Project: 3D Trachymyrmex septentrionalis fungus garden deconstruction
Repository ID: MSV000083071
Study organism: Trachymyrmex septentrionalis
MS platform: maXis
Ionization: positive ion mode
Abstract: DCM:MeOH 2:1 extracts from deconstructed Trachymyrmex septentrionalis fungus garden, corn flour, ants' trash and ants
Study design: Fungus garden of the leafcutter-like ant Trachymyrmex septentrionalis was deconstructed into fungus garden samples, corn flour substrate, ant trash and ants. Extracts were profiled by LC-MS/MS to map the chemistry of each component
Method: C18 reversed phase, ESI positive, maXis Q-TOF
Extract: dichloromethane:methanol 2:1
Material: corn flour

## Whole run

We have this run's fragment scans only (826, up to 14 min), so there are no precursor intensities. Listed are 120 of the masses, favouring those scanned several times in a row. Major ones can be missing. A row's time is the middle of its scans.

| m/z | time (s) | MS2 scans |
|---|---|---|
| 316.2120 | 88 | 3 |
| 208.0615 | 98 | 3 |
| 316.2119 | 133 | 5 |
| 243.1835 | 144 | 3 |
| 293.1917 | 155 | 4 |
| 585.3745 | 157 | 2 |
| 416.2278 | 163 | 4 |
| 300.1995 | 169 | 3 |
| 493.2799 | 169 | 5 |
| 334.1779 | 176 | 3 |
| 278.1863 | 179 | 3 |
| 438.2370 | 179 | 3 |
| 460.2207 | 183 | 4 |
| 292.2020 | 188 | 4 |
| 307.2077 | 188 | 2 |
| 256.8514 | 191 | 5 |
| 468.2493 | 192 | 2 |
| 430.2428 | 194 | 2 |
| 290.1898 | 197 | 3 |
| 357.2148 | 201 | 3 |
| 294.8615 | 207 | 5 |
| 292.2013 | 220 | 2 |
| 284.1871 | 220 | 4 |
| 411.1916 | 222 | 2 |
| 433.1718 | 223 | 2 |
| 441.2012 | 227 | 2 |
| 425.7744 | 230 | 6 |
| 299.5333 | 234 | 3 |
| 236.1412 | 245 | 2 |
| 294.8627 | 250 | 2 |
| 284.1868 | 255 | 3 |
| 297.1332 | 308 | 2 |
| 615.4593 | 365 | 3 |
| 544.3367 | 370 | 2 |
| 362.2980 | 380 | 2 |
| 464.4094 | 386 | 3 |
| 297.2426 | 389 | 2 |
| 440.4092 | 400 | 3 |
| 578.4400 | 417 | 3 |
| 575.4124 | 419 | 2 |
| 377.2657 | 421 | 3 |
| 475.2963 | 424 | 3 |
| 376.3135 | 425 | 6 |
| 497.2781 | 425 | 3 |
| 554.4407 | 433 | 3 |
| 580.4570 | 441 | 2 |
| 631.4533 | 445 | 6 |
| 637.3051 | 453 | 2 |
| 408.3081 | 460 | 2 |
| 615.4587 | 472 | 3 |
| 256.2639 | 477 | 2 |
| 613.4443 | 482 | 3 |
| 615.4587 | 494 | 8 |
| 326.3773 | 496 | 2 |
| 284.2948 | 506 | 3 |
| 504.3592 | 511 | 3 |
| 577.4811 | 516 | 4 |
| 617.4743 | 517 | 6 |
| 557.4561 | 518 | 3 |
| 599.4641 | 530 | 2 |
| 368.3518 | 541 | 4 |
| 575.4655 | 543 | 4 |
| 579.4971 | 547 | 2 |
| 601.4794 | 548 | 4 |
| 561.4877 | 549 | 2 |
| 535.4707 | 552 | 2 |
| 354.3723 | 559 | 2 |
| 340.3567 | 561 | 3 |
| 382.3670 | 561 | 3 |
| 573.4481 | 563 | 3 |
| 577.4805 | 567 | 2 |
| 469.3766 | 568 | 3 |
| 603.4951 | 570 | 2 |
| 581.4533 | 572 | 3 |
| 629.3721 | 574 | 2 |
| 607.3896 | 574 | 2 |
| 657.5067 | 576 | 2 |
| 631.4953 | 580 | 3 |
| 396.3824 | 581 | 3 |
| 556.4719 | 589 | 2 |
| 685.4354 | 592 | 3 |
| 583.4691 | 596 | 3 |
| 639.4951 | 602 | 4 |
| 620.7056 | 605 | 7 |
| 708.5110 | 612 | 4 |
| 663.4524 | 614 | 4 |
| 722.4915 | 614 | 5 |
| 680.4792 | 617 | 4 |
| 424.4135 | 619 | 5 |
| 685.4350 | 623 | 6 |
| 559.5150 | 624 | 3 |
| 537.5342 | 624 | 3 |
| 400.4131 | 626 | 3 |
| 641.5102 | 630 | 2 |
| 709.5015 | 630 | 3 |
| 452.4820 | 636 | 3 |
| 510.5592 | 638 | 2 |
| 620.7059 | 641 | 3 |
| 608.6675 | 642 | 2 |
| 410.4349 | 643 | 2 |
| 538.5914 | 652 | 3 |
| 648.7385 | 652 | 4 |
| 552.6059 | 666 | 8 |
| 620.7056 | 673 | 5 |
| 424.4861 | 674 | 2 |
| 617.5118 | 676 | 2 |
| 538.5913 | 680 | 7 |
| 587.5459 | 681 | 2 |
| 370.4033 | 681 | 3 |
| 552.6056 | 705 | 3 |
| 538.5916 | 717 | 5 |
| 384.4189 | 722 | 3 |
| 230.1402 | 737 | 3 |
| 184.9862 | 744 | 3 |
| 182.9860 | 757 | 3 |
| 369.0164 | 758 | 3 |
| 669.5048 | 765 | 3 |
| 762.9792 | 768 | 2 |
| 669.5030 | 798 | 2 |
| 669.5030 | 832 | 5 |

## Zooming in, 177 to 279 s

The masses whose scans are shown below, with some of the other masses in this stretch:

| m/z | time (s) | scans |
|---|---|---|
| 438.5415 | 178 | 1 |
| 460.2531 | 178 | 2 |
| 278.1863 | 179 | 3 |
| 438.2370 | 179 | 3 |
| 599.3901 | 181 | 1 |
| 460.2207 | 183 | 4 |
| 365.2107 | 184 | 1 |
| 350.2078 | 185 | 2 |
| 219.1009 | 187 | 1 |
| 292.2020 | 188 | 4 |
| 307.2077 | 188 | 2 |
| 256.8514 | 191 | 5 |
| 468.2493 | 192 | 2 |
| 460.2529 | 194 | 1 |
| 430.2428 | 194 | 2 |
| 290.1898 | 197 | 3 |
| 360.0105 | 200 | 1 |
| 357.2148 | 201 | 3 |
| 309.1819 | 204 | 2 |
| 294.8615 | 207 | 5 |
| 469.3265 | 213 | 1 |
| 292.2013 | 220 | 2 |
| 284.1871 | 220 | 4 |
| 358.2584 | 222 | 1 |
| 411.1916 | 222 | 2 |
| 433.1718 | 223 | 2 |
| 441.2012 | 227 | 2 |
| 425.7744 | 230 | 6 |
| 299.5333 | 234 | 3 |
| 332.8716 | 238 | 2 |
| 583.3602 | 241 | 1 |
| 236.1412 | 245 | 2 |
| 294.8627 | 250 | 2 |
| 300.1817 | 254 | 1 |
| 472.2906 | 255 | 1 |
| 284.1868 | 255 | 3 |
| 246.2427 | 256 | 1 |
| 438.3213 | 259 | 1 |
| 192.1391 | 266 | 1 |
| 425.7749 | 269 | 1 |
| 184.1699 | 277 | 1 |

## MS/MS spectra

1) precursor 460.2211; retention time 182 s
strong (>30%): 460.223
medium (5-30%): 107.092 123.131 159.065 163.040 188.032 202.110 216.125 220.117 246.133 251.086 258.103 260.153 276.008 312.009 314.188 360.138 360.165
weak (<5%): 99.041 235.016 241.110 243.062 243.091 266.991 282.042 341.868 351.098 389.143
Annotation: The ion is C25H31N3NaO4+. Another ion of the same compound would help confirm this. (p = 0.97).
Peak formulas, by exact mass: 460.223: precursor | 258.103: C17H12N3+ | 243.091: C15H12N2Na+ | 216.125: C10H18NO4+ | 202.110: C12H14N2O+• | 188.032: C8H7NNaO3+ | 163.040: C9H7O3+ | 159.065: C7H11O4+ | 99.041: C3H8NaO2+

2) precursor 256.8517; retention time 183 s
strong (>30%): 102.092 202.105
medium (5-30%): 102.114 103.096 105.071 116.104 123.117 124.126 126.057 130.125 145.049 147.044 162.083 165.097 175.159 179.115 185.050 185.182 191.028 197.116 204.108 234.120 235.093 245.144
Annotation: Unknown.

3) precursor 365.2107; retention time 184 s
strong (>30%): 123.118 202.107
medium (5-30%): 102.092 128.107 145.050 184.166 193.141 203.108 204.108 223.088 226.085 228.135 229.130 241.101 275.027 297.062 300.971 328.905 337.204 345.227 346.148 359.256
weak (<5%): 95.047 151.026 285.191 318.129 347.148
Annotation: Small ions: 123.118 C9H15+, 102.092 C5H12NO+.

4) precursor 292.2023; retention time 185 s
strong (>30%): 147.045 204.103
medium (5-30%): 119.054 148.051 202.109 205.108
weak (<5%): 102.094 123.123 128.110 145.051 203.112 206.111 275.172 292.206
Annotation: Likely formula C16H25N3O2 ([M+H]+, ion C16H26N3O2+). (p = 0.85).
Peak formulas, by exact mass: 292.206: precursor | 204.103: C12H14NO2+ (C4H12N2 lost) | 147.045: C9H7O2+ (C7H19N3 lost)
Chance of each structure for C16H25N3O2 [M+H]+: p-Coumaroyl spermidine, NCCCNCCCCNC(=O)C=Cc1ccc(O)cc1 (0.13) | NCCCCNCCCNC(=O)C=Cc1ccc(O)cc1 (in silico) (0.04) | not listed (0.83)

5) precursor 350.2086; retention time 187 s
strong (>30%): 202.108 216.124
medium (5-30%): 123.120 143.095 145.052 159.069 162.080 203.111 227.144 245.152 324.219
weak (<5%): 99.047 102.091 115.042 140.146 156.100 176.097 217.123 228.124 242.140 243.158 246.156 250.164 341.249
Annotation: Tentative formulas, best first: C16H33NO5P+, score 0.18.

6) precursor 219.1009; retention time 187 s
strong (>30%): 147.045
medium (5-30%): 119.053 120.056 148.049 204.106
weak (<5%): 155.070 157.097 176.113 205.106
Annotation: Tentative formulas, best first: C13H15O3+, score 0.28.

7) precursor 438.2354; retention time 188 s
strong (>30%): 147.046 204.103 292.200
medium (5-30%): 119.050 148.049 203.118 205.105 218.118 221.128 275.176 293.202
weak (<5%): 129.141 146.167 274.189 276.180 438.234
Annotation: C25H31N3O4, seen as [M+H]+. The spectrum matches Dicoumaroyl Spermidine, O=C(C=Cc1ccc(O)cc1)NCCCCNCCCNC(=O)C=Cc1ccc(O)cc1 (MSI level 2). Stereochemistry is not determined.
Peak formulas, by exact mass: 275.176: C16H23N2O2+ (C9H9NO2 lost) | 221.128: C12H17N2O2+ | 204.103: C12H14NO2+ | 203.118: C12H15N2O+ | 147.046: C9H7O2+ coumaroyl acylium | 119.050: C8H7O+

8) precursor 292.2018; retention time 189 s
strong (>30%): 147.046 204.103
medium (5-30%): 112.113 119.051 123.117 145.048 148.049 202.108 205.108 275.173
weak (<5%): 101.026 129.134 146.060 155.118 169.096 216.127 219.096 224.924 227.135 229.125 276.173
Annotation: Likely formula C16H25N3O2 ([M+H]+, ion C16H26N3O2+). (p = 0.84).
Peak formulas, by exact mass: 204.103: C12H14NO2+ (C4H12N2 lost) | 147.046: C9H7O2+ (C7H19N3 lost) | 123.117: C9H15+ (C7H11N3O2 lost) | 112.113: C7H14N+ (C9H12N2O2 lost)
Chance of each structure for C16H25N3O2 [M+H]+: p-Coumaroyl spermidine, NCCCNCCCCNC(=O)C=Cc1ccc(O)cc1 (0.13) | NCCCCNCCCNC(=O)C=Cc1ccc(O)cc1 (in silico) (0.04) | not listed (0.83)

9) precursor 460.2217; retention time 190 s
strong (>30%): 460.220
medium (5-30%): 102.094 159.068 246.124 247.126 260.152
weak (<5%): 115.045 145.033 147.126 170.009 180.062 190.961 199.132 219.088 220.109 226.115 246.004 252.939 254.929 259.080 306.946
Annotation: Elutes with scan 7, and together they fit one molecule, C25H31N3O4, as [M+H]+ there and [M+Na]+ here. Likely Dicoumaroyl Spermidine, O=C(C=Cc1ccc(O)cc1)NCCCCNCCCNC(=O)C=Cc1ccc(O)cc1 (C25H31N3O4, [M+Na]+). Another ion of the same compound would help confirm this. (p = 0.71).
Peak formulas, by exact mass: 460.220: precursor | 219.088: C10H14NNaO3+• | 159.068: C10H9NO+•

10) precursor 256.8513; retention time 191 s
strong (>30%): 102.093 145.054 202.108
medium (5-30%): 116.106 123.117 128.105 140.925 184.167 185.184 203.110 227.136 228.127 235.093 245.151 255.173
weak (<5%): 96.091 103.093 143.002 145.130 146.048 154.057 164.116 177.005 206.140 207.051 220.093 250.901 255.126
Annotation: Unassigned.

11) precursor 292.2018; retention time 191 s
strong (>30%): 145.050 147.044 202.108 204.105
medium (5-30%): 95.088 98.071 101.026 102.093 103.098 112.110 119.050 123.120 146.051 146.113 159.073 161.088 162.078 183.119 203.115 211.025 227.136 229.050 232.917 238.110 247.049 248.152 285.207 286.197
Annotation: Best ion formula, uncertain: C16H26N3O2+. A better scan would help confirm this.

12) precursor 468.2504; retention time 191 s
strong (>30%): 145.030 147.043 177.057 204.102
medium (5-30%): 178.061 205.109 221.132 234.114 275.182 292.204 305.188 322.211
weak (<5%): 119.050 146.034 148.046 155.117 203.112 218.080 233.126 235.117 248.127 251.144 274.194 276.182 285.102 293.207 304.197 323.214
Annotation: [M+H]+ of C26H33N3O5; a weak lead is COc1cc(C=CC(=O)NCCCCN(CCCN)C(=O)C=Cc2ccc(O)cc2)ccc1O or something close to it. (p = 0.53).
Peak formulas, by exact mass: 305.188: C17H25N2O3+ (C9H9NO2 lost) | 275.182: C21H23+ (C5H11N3O5 lost) | 251.144: C18H19O+ | 234.114: C13H16NO3+ | 221.132: C17H17+ | 204.102: C12H14NO2+ | 177.057: C13H7N+• | 147.043: C7H5N3O+•
Chance of each structure for C26H33N3O5 [M+H]+: COc1cc(C=CC(=O)NCCCCN(CCCN)C(=O)C=Cc2ccc(O)cc2)ccc1O (0.12) | COc1cc(C=CC(=O)NCCCCNCCCNC(=O)C=Cc2ccc(O)cc2)ccc1O (0.11) | COc1cc(C=CC(=O)N(CCCCN)CCCNC(=O)C=Cc2ccc(O)cc2)ccc1O (0.10) | COc1cc(C=CC(=O)NCCCNCCCCNC(=O)C=Cc2ccc(O)cc2)ccc1O (0.05) | not listed (0.62)

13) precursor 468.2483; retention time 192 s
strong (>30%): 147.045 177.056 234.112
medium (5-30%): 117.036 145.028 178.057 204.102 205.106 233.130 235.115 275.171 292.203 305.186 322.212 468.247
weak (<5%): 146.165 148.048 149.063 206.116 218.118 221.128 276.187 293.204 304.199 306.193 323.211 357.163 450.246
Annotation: [M+H]+ of C26H33N3O5; a weak lead is COc1cc(C=CC(=O)NCCCCN(CCCN)C(=O)C=Cc2ccc(O)cc2)ccc1O or something close to it. (p = 0.53).
Peak formulas, by exact mass: 468.247: precursor | 322.212: C17H28N3O3+ (C9H6O2 lost) | 305.186: C17H25N2O3+ (C9H9NO2 lost) | 292.203: C16H26N3O2+ (C10H8O3 lost) | 234.112: C13H16NO3+ | 233.130: C13H17N2O2+ | 221.128: C12H17N2O2+ | 218.118: C13H16NO2+ | 204.102: C12H14NO2+ | 177.056: C10H9O3+ | 147.045: C9H7O2+ | 145.028: C9H5O2+
Chance of each structure for C26H33N3O5 [M+H]+: COc1cc(C=CC(=O)NCCCCN(CCCN)C(=O)C=Cc2ccc(O)cc2)ccc1O (0.12) | COc1cc(C=CC(=O)NCCCCNCCCNC(=O)C=Cc2ccc(O)cc2)ccc1O (0.11) | COc1cc(C=CC(=O)N(CCCCN)CCCNC(=O)C=Cc2ccc(O)cc2)ccc1O (0.10) | COc1cc(C=CC(=O)NCCCNCCCCNC(=O)C=Cc2ccc(O)cc2)ccc1O (0.05) | not listed (0.62)

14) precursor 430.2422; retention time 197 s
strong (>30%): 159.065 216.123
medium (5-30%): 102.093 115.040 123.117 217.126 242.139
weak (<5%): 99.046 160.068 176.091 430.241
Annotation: Likely COC(=O)CCC(=O)OCCN1C(C)(C)CC(OC(=O)CCC(=O)OC)CC1(C)C (C21H35NO8, [M+H]+). (p = 0.78).
Peak formulas, by exact mass: 430.241: precursor | 242.139: C12H20NO4+ (C9H16O4 lost) | 216.123: C10H18NO4+ | 159.065: C7H11O4+ | 123.117: C9H15+ | 115.040: C5H7O3+ | 102.093: C5H12NO+
Chance of each structure for C21H35NO8 [M+H]+: COC(=O)CCC(=O)OCCN1C(C)(C)CC(OC(=O)CCC(=O)OC)CC1(C)C (0.78) | not listed (0.22)

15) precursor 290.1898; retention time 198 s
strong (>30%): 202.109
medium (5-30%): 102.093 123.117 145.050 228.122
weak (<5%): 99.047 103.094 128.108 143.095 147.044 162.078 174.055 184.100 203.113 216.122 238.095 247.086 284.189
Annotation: Small ions: 123.117 C9H15+, 102.093 C5H12NO+.

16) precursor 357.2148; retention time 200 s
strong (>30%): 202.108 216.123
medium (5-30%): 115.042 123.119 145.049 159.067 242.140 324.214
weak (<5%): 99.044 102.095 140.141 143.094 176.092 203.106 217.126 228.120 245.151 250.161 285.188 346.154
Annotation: Probably not a sample metabolite as such: magnesium adduct ion, MgC17H34N2O2Cl+. (p = 0.51)

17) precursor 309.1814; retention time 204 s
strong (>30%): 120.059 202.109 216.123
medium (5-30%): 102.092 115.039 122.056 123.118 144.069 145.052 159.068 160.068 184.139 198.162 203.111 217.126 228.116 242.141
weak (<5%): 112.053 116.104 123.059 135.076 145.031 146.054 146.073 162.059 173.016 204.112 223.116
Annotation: Small ions: 123.118 C9H15+, 115.039 C5H7O3+, 102.092 C5H12NO+.

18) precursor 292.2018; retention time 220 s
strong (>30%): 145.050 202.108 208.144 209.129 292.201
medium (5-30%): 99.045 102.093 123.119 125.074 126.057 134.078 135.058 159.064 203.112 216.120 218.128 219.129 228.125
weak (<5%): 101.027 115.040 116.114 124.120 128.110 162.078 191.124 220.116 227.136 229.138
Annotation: The ion is C16H26N3O2+. A better scan would help confirm this. Much of the strong signal is not assigned to this ion.

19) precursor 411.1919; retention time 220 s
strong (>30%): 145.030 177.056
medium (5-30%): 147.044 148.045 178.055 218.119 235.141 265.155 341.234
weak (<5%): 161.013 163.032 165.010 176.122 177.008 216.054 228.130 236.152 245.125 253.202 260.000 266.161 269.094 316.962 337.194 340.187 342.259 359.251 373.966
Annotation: Likely COc1cc(C=CC(=O)NCCCCNC(=O)C=Cc2ccc(O)cc2)ccc1O (C23H26N2O5, [M+H]+). (p = 0.76). Likely class: Cinnamic acids and derivatives.
Peak formulas, by exact mass: 269.094: C15H13N2O3+ (C8H14O2 lost) | 265.155: C14H21N2O3+ (C9H6O2 lost) | 218.119: C13H16NO2+ (C10H11NO3 lost) | 177.056: C10H9O3+ feruloyl acylium | 147.044: C9H7O2+ coumaroyl acylium | 145.030: C9H5O2+
Chance of each structure for C23H26N2O5 [M+H]+: COc1cc(C=CC(=O)NCCCCNC(=O)C=Cc2ccc(O)cc2)ccc1O (0.76) | not listed (0.24)

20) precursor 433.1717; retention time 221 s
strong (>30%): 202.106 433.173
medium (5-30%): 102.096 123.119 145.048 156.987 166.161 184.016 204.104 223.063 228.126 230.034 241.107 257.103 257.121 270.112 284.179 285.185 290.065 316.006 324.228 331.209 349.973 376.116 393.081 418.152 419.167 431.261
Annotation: Comes out with scan 19, and together they fit one molecule, C23H26N2O5, as [M+H]+ there and [M+Na]+ here. Likely COc1cc(C=CC(=O)NCCCCNC(=O)C=Cc2ccc(O)cc2)ccc1O (C23H26N2O5, [M+Na]+). Another ion of the same compound would help confirm this. (p = 0.73).
Peak formulas, by exact mass: 433.173: precursor | 418.152: C22H23N2NaO5+• | 376.116: C20H19NNaO5+ (C3H7N lost) | 284.179: C19H24O2+• | 241.107: C12H17O5+ (C11H9N2Na lost) | 204.104: C12H14NO2+ | 202.106: C7H17NNaO4+ | 156.987: C2H2N2NaO5+ | 145.048: C4H10NaO4+

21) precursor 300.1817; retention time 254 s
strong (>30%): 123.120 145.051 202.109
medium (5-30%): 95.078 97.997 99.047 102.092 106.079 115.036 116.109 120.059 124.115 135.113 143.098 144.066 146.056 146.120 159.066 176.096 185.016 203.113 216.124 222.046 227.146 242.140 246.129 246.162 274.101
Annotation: Best ion formula, uncertain: C15H26NO5+. A better scan would help confirm this.

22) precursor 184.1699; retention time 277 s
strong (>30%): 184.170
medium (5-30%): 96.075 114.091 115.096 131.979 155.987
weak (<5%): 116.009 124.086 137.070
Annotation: Best ion formula, uncertain: C11H22NO+.

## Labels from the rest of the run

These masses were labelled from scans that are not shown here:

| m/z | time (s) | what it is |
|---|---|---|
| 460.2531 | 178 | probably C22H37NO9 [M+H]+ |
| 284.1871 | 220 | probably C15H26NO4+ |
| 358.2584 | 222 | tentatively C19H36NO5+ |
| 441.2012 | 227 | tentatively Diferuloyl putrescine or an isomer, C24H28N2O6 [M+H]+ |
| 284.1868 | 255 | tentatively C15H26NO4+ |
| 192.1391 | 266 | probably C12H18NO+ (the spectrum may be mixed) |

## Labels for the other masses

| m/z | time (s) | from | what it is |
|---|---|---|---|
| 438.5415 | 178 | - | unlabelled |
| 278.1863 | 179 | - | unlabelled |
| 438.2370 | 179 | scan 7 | putatively Dicoumaroyl Spermidine, C25H31N3O4 [M+H]+ |
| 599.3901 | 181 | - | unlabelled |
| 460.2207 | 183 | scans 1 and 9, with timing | probably [M+Na]+ of the molecule that gives 438.2370 (putatively Dicoumaroyl Spermidine) |
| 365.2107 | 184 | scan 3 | unlabelled |
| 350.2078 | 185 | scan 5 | unlabelled |
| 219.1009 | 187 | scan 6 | unlabelled |
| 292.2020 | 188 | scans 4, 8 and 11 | probably C16H25N3O2 [M+H]+ |
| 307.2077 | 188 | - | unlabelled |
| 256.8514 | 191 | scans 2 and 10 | unlabelled |
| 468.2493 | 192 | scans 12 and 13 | tentatively COc1cc(C=CC(=O)NCCCCN(CCCN)C(=O)C=Cc2ccc(O)cc2)ccc1O or an isomer, C26H33N3O5 [M+H]+ |
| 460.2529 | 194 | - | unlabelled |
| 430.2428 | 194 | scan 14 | likely COC(=O)CCC(=O)OCCN1C(C)(C)CC(OC(=O)CCC(=O)OC)CC1(C)C, C21H35NO8 [M+H]+, usually a lab contaminant |
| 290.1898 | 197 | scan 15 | unlabelled |
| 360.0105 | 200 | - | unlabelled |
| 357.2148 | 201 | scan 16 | probably a magnesium adduct ion |
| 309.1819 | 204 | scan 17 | unlabelled |
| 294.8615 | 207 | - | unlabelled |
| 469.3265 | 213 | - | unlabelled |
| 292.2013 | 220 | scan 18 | probably C16H26N3O2+ (the spectrum may be mixed) |
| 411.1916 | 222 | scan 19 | likely COc1cc(C=CC(=O)NCCCCNC(=O)C=Cc2ccc(O)cc2)ccc1O, C23H26N2O5 [M+H]+ |
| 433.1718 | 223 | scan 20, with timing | probably [M+Na]+ of the molecule that gives 411.1916 (C23H26N2O5) |
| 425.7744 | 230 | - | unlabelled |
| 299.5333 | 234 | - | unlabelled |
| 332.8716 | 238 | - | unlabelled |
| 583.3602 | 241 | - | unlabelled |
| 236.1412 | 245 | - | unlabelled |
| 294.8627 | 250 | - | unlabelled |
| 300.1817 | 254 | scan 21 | tentatively C15H26NO5+ |
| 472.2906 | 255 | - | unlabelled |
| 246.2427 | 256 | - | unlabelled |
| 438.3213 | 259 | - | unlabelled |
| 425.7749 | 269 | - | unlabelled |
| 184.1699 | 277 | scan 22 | tentatively C11H22NO+ |

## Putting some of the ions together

- At 179 s, 2 masses probably come from one molecule, putatively Dicoumaroyl Spermidine (C25H31N3O4): 438.2370 [M+H]+ and 460.2207 [M+Na]+.
- At 222 s, 2 masses probably come from one molecule, likely COc1cc(C=CC(=O)NCCCCNC(=O)C=Cc2ccc(O)cc2)ccc1O (C23H26N2O5): 411.1916 [M+H]+ and 433.1718 [M+Na]+.